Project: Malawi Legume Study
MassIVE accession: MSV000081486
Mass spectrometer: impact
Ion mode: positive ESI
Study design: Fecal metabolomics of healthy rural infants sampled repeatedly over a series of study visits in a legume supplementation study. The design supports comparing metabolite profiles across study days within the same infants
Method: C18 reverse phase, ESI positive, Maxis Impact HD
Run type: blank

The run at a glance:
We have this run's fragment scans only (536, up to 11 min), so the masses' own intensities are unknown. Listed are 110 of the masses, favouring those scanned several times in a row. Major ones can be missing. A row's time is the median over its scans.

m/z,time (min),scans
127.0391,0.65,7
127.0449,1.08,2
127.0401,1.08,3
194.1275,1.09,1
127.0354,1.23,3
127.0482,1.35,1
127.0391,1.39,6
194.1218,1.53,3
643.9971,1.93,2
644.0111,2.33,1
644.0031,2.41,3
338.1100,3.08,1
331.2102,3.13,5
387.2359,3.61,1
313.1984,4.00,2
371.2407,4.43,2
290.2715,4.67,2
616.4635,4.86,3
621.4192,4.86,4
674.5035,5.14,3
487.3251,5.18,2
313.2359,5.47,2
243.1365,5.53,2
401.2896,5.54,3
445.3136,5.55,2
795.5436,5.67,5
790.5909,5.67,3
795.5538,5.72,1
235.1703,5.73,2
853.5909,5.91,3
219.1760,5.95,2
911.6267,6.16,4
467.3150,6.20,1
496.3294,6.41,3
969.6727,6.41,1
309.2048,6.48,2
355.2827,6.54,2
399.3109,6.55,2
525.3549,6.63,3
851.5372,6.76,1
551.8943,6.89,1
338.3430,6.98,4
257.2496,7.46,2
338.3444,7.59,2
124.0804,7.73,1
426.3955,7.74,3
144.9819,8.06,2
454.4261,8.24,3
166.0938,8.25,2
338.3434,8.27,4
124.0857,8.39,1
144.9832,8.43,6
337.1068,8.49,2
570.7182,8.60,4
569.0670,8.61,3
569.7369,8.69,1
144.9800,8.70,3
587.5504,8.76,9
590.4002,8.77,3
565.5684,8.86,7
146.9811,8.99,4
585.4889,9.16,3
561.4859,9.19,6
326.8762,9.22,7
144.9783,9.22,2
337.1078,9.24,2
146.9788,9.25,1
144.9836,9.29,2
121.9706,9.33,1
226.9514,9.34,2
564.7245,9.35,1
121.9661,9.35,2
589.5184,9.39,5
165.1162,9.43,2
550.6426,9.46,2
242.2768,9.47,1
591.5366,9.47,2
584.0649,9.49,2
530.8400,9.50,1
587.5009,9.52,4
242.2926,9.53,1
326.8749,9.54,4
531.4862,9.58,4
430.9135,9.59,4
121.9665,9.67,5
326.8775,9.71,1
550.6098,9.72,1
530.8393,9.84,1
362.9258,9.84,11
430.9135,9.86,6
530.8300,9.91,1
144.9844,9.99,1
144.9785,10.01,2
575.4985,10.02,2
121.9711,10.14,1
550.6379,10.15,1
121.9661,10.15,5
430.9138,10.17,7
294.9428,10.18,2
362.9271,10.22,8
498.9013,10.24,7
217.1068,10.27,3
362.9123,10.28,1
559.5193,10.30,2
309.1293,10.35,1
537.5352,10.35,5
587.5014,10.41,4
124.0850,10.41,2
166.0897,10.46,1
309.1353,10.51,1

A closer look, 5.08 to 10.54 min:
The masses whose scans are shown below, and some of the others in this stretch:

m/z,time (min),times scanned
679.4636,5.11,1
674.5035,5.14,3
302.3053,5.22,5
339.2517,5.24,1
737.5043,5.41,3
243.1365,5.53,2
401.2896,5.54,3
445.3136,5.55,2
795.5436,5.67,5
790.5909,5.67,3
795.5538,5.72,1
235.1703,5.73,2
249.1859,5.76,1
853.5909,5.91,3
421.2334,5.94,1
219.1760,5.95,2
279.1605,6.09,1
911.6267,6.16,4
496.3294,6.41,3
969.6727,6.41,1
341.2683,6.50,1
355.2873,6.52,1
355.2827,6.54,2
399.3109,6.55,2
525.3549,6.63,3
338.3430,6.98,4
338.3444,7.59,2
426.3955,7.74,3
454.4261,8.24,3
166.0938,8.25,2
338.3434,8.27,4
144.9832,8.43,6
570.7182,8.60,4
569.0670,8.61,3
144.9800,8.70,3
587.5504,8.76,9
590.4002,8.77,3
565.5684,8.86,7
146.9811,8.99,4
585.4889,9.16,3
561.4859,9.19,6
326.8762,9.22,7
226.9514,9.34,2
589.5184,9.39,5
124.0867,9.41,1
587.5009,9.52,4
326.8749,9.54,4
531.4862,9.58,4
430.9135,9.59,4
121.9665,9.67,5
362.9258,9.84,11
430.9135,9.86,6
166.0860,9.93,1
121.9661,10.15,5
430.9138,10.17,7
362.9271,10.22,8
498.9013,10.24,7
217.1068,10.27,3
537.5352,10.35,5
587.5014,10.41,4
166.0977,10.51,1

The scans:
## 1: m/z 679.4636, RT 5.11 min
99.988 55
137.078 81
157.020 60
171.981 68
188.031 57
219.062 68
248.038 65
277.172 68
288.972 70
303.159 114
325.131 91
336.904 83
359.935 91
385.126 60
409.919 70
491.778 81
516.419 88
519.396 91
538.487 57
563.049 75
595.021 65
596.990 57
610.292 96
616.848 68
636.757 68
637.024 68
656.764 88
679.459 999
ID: Best ion formula, uncertain: C33H68NaO12+. Another ion of the same compound would help confirm this.

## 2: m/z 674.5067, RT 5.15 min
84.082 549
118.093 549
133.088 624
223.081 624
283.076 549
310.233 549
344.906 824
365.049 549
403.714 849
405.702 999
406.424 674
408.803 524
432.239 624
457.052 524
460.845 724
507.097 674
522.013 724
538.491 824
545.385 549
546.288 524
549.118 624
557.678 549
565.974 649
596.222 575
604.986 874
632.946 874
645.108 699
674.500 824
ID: Best ion formula, uncertain: C33H72NO12+. A better scan would help confirm this. Some main peaks are unassigned, so the spectrum may be mixed.

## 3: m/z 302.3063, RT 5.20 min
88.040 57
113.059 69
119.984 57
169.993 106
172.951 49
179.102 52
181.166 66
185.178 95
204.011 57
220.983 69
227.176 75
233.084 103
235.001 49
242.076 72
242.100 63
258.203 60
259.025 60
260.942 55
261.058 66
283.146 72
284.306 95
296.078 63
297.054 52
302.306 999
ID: Best ion formula, uncertain: C18H40NO2+.

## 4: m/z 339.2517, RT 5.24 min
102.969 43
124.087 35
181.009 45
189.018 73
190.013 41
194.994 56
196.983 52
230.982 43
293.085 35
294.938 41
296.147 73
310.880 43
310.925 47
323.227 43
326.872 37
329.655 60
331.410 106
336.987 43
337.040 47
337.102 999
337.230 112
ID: Best ion formula, uncertain: C18H36NaO4+. A better scan would help confirm this. Some main peaks are unassigned, so the spectrum may be mixed.

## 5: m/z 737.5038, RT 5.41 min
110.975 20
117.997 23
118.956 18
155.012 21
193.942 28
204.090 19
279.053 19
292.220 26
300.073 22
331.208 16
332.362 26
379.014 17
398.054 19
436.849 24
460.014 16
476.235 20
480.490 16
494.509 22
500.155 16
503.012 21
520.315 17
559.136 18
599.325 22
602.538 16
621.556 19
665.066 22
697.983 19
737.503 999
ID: The ion is C36H74NaO13+. Another ion of the same compound would help confirm this.

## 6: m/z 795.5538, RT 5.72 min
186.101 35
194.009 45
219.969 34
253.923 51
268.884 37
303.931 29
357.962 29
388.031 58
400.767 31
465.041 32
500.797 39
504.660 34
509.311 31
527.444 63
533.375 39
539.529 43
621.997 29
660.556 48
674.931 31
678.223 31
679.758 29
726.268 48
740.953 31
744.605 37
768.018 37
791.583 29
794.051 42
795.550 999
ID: Best ion formula, uncertain: C43H81NaO9P+. Another ion of the same compound would help confirm this.

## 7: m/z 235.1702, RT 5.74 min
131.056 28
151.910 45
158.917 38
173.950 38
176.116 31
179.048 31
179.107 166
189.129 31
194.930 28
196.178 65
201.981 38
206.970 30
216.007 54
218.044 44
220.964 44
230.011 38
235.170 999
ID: C15H23O2+; most likely C15H22O2 as [M+H]+. No structure assigned.

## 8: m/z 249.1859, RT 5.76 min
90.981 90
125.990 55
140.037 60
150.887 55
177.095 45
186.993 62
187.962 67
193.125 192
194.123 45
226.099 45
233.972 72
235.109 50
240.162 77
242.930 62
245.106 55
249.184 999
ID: Best ion formula, uncertain: C16H25O2+. A better scan would help confirm this.

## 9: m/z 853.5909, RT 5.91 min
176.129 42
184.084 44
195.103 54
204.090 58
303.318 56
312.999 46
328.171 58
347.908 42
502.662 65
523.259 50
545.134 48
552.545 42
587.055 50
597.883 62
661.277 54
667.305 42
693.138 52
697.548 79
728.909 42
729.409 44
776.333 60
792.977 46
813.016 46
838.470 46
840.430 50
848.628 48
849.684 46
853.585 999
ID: Best ion formula, uncertain: C42H86NaO15+. Another ion of the same compound would help confirm this.

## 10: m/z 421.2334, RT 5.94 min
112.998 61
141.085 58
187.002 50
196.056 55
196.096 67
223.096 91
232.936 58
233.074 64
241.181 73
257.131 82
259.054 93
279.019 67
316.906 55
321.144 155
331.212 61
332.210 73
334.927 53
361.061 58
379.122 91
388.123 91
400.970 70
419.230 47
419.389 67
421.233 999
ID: The ion is C18H39NaO7P+. A better scan would help confirm this.

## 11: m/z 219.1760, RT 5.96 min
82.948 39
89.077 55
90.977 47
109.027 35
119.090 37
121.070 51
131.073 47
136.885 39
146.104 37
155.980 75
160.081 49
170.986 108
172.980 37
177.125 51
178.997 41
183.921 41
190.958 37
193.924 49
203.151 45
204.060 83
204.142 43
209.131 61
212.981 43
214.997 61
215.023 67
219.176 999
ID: Best ion formula, uncertain: C15H23O+. A better scan would help confirm this.

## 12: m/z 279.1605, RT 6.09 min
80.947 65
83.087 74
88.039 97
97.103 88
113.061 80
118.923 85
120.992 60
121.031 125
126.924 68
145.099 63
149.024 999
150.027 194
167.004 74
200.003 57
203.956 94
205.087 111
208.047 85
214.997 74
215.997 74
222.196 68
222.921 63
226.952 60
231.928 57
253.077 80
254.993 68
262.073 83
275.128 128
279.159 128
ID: C16H23O4+; most likely C16H22O4 as [M+H]+. No structure assigned. Class: Benzene and substituted derivatives.
Peaks:
  m/z 83.087 C6H11+ loss of C10H12O4
  m/z 149.024 C8H5O3+ loss of C8H18O
  m/z 205.087 C12H13O3+ loss of C4H10O
  m/z 279.159 C16H23O4+ (precursor)
Ranked candidates for C16H22O4 [M+H]+:
  Dibutyl phthalate, CCCCOC(=O)c1ccccc1C(=O)OCCCC (0.24)
  something else (0.76)

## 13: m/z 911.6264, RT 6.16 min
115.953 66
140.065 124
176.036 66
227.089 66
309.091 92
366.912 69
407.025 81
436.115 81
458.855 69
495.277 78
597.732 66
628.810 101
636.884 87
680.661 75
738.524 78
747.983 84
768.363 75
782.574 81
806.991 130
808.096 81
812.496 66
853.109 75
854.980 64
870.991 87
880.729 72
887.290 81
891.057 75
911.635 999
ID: Best ion formula, uncertain: C45H92NaO16+. Another ion of the same compound would help confirm this.

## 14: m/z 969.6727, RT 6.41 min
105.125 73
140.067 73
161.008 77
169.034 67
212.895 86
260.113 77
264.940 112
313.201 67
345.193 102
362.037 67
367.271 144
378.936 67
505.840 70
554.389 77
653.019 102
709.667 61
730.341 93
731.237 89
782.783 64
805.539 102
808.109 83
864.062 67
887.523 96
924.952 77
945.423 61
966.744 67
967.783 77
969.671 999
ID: The ion is C48H98NaO17+. Another ion of the same compound would help confirm this.

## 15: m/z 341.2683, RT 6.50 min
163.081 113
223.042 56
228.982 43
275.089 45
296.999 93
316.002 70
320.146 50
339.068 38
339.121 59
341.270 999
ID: Best ion formula, uncertain: C20H37O4+. A better scan would help confirm this.

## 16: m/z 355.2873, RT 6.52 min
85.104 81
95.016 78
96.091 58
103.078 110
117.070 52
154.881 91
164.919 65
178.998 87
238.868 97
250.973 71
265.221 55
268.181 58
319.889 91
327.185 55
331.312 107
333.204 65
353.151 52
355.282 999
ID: Best ion formula, uncertain: C21H39O4+. A better scan would help confirm this.

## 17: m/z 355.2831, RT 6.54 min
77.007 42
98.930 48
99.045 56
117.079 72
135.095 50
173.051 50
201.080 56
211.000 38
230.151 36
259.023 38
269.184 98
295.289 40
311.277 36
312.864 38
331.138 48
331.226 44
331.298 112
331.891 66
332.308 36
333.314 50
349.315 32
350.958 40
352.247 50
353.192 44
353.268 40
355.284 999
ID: Best ion formula, uncertain: C21H39O4+. A better scan would help confirm this.

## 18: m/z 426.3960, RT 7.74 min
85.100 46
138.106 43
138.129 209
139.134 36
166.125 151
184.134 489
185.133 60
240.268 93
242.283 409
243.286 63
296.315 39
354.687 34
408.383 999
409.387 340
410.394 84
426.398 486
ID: C26H52NO3+; most likely C26H51NO3 as [M+H]+. No structure assigned. Class: Fatty Acyls.
Peaks:
  m/z 138.129 C9H16N+
  m/z 184.134 C10H18NO2+
  m/z 185.133 C14H17+
  m/z 240.268 C16H34N+ loss of C10H18O3
  m/z 242.283 C16H36N+ loss of C10H16O3
  m/z 408.383 C26H50NO2+ loss of H2O
  m/z 426.398 C26H52NO3+ (precursor)
Ranked candidates for C26H51NO3 [M+H]+:
  CCCCCCCCCCCCCCCCNC(=O)CCCCCCCCC(=O)O (in silico) (0.18)
  something else (0.82)

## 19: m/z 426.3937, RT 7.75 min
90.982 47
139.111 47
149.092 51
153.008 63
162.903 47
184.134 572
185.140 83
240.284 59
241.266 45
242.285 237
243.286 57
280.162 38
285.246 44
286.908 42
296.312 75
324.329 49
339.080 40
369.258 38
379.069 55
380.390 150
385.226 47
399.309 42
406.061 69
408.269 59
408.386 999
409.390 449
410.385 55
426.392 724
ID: C26H52NO3+; most likely C26H51NO3 as [M+H]+. No structure assigned. Class: Fatty Acyls.
Peaks:
  m/z 139.111 C9H15O+
  m/z 184.134 C10H18NO2+
  m/z 242.285 C16H36N+ loss of C10H16O3
  m/z 380.390 C25H50NO+ loss of CH2O2
  m/z 408.386 C26H50NO2+ loss of H2O
  m/z 426.392 C26H52NO3+ (precursor)
Ranked candidates for C26H51NO3 [M+H]+:
  CCCCCCCCCCCCCCCCNC(=O)CCCCCCCCC(=O)O (in silico) (0.18)
  something else (0.82)

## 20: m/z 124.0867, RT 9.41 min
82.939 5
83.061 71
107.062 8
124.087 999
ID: The ion is C6H10N3+.
Peaks:
  m/z 83.061 C4H7N2+ loss of C2H3N
  m/z 107.062 C6H7N2+ loss of NH3
  m/z 124.087 C6H10N3+ (precursor)

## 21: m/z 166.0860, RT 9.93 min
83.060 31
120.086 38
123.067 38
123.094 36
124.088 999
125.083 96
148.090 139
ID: The ion is C9H12NO2+.

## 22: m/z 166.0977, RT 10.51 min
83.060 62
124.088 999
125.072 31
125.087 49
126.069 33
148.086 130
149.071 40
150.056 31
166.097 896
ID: C8H12N3O+; most likely C8H11N3O as [M+H]+. No structure assigned. Class: Organonitrogen compounds.
Peaks:
  m/z 83.060 C4H7N2+ loss of C4H5NO
  m/z 124.088 C6H10N3+ loss of C2H2O
  m/z 166.097 C8H12N3O+ (precursor)
Ranked candidates for C8H11N3O [M+H]+:
  N-(4,6-dimethylpyrimidin-2-yl)acetamide, CC(=O)Nc1nc(C)cc(C)n1 (0.05)
  N-(2,5-dimethylpyrimidin-4-yl)acetamide, CC(=O)Nc1nc(C)ncc1C (in silico) (0.05)
  something else (0.90)

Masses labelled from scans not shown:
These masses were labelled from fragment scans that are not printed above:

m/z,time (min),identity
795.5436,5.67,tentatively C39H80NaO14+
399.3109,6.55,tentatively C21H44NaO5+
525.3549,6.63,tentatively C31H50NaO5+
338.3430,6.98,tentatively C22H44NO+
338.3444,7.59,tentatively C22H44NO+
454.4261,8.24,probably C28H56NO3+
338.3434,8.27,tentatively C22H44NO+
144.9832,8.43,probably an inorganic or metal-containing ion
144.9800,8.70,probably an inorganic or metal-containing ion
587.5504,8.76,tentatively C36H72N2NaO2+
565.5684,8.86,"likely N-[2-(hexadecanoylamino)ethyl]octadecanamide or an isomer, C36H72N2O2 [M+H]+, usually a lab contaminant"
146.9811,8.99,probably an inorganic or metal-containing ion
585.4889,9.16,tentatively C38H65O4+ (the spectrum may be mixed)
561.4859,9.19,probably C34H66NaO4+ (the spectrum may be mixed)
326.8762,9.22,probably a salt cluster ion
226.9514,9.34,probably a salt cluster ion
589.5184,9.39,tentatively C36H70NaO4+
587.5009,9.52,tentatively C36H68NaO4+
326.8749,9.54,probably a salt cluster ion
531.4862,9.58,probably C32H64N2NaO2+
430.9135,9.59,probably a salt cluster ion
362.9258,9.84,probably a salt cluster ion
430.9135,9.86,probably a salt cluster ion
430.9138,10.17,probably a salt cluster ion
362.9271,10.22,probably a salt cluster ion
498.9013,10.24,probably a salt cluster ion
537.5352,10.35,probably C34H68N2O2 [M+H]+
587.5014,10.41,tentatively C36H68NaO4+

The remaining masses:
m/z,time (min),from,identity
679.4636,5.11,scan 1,tentatively C33H68NaO12+
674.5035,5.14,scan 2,tentatively C33H72NO12+ (the spectrum may be mixed)
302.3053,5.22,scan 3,tentatively C18H40NO2+
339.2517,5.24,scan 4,tentatively C18H36NaO4+ (the spectrum may be mixed)
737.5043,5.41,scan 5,probably C36H74NaO13+
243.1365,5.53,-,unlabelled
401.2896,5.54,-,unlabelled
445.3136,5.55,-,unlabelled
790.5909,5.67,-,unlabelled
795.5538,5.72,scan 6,tentatively C43H81NaO9P+
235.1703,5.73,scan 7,probably C15H22O2 [M+H]+
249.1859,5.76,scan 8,tentatively C16H25O2+
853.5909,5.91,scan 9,tentatively C42H86NaO15+
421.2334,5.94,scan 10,probably C18H39NaO7P+
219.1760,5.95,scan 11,tentatively C15H23O+
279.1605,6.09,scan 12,probably C16H22O4 [M+H]+
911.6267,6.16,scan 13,tentatively C45H92NaO16+
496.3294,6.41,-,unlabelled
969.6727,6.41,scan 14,probably C48H98NaO17+
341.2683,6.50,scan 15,tentatively C20H37O4+
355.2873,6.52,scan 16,tentatively C21H39O4+
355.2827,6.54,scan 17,tentatively C21H39O4+
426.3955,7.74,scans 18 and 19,probably C26H51NO3 [M+H]+
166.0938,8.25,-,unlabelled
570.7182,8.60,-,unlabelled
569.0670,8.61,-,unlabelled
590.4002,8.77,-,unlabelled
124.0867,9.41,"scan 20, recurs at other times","C6H10N3+ (perhaps background, or a peak's tail)"
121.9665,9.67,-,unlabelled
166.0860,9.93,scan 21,C9H12NO2+
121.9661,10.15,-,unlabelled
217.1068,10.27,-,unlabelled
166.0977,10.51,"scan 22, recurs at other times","probably C8H11N3O [M+H]+ (perhaps background, or a peak's tail)"